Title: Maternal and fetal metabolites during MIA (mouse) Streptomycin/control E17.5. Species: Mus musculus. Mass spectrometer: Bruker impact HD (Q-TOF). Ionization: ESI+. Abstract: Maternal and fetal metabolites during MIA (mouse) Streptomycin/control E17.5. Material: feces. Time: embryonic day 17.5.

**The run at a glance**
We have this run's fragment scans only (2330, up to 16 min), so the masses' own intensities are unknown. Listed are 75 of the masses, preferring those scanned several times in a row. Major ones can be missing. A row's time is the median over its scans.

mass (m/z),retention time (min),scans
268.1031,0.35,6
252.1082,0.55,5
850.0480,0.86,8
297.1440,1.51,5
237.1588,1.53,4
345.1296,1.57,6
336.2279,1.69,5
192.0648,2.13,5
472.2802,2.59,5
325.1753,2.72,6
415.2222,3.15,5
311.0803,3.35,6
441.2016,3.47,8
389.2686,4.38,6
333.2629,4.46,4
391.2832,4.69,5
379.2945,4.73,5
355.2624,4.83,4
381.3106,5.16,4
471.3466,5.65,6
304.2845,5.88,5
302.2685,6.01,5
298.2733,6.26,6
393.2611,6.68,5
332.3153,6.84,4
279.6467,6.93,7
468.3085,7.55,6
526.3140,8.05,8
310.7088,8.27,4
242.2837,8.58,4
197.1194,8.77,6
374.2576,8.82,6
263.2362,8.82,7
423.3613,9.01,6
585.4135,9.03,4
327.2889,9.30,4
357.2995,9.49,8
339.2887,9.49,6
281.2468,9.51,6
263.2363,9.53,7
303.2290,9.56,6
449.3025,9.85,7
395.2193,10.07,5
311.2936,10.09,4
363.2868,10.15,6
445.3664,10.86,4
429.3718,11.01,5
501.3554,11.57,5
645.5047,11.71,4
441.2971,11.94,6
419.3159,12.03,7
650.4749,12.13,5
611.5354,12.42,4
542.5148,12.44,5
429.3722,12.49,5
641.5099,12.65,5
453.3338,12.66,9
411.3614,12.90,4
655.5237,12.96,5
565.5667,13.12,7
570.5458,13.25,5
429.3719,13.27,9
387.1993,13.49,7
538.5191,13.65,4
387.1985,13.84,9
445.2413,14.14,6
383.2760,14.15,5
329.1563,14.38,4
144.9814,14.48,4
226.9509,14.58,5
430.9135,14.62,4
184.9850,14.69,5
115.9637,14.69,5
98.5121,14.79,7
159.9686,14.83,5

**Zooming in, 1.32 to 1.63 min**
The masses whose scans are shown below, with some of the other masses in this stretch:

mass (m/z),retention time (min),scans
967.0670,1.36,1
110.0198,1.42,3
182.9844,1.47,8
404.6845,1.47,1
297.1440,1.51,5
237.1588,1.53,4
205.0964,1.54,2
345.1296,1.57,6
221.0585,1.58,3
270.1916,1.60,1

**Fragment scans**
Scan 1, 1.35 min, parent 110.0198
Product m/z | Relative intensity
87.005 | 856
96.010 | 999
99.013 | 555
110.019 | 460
Likely inorganic or metal-containing ion. A better scan would help confirm this.

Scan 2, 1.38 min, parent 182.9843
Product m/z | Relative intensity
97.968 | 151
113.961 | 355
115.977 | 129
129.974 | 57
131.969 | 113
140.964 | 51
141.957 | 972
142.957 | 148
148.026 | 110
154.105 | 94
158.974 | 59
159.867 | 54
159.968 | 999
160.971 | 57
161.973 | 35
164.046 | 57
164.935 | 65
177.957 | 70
Likely inorganic or metal-containing ion.

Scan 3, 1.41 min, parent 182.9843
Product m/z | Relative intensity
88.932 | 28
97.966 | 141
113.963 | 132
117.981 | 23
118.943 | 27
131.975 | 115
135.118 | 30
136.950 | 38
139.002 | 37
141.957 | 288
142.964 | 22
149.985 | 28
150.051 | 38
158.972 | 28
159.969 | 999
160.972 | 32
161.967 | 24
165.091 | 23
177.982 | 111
Likely inorganic or metal-containing ion.

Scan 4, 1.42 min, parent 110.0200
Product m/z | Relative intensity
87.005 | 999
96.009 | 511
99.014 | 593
Likely inorganic or metal-containing ion. A better scan would help confirm this.

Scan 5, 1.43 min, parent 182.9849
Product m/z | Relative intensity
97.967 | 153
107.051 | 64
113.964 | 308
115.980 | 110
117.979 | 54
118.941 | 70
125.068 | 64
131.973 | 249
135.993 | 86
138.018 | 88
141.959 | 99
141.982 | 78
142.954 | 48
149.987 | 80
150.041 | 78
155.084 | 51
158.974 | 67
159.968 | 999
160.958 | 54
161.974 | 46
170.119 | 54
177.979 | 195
Likely inorganic or metal-containing ion.

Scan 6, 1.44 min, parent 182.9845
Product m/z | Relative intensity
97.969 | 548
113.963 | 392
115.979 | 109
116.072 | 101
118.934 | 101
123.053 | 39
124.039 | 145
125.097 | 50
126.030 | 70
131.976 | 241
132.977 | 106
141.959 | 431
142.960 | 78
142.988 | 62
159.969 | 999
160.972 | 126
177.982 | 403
Likely inorganic or metal-containing ion.

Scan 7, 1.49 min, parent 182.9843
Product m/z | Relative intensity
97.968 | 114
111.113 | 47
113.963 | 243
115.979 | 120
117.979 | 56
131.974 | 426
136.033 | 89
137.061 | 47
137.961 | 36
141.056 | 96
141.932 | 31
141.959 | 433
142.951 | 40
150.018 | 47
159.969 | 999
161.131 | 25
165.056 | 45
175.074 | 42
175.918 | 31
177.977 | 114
Likely inorganic or metal-containing ion.

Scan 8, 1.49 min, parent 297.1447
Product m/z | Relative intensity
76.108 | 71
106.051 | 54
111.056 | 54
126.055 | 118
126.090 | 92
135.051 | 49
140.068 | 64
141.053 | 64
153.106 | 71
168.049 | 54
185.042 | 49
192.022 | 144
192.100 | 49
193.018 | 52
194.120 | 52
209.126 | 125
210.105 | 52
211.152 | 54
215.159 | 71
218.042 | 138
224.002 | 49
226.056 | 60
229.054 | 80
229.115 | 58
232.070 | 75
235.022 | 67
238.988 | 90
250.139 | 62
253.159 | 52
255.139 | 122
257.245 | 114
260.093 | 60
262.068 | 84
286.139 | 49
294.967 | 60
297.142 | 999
Ion formula probably C14H21N2O5+. The call may need more than this one scan.

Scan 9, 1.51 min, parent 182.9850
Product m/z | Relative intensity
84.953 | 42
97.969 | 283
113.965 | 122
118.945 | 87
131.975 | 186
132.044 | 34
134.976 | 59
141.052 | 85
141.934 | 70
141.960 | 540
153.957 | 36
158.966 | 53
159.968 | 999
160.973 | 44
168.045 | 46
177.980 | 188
Likely inorganic or metal-containing ion.

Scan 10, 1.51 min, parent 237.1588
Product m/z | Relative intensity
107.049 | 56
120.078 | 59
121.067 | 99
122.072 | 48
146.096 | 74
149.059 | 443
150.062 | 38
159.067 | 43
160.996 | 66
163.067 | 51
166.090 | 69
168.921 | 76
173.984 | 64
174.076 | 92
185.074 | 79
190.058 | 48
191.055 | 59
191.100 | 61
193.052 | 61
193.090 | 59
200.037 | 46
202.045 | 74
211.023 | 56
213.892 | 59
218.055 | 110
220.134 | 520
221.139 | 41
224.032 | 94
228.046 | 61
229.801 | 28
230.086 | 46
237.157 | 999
Neutral losses: C3H9NO2 to 146.096. Tentative formulas, best first: C13H21N2O2+ 0.64. Top candidate: [M+H]+ of C13H20N2O2. Assuming C13H21N2O2+: assigned product ions: 220.134 C13H18NO2+, 149.059 C9H9O2+, 146.096 C10H12N+, 107.049 C7H7O+.

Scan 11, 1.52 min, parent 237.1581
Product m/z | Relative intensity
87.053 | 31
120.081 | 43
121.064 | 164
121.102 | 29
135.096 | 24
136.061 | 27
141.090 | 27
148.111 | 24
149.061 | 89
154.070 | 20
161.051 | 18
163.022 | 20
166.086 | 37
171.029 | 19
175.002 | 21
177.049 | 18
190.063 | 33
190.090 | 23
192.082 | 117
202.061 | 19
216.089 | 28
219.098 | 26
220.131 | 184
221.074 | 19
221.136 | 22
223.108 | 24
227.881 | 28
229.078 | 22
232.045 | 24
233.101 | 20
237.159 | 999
Ion formula C13H21N2O2+; adduct and structure open. A better scan would help confirm this.

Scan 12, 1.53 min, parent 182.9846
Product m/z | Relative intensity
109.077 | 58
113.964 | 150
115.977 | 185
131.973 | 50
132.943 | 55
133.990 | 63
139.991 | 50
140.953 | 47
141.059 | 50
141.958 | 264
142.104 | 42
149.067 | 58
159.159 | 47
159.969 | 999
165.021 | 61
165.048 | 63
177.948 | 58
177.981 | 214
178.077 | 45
Likely inorganic or metal-containing ion.

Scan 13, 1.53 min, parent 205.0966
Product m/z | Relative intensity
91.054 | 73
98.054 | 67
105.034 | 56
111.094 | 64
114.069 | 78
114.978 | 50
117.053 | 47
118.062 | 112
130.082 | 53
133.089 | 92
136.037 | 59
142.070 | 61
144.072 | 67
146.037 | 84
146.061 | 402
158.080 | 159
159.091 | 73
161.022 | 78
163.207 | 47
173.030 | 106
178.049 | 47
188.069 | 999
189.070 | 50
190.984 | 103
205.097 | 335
C11H13N2O2+; most likely C11H12N2O2 as [M+H]+. No structure assigned.

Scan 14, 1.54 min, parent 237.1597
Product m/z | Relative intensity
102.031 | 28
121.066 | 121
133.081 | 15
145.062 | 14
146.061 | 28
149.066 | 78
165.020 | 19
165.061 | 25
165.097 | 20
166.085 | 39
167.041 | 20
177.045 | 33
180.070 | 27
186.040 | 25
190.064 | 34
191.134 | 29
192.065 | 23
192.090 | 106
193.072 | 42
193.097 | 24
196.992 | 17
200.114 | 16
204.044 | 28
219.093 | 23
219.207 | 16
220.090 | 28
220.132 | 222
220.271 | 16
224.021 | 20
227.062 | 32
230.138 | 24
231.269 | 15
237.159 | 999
Ion formula probably C13H21N2O2+.

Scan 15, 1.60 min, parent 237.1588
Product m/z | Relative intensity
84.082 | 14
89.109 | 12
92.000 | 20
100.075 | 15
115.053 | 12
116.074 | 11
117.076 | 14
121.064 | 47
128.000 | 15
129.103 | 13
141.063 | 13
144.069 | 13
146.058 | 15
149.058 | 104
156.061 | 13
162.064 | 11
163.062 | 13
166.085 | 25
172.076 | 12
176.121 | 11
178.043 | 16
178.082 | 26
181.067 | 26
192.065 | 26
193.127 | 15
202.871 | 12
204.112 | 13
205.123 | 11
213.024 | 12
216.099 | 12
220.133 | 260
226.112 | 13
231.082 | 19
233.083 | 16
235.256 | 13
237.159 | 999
C13H21N2O2+; most likely C13H20N2O2 as [M+H]+. No structure assigned.
Fragment ions: m/z 100.075 C5H10NO+ (loss of C8H11NO) | m/z 115.053 C9H7+ | m/z 121.064 C8H9O+ (loss of C5H12N2O) | m/z 166.085 C9H12NO2+ (loss of C4H9N) | m/z 220.133 C13H18NO2+ (loss of NH3) | m/z 237.159 C13H21N2O2+ (precursor)

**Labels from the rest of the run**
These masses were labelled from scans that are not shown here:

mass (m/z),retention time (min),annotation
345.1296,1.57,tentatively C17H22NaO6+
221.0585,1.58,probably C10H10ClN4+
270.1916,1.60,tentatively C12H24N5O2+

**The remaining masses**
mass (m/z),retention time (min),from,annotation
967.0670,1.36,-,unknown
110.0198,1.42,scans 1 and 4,probably an inorganic or metal-containing ion
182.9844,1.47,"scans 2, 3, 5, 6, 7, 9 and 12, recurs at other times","probably an inorganic or metal-containing ion (perhaps background, or a peak's tail)"
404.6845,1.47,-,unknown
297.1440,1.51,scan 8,tentatively C14H21N2O5+
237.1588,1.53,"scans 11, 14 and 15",probably C13H20N2O2 [M+H]+
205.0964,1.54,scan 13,probably C11H12N2O2 [M+H]+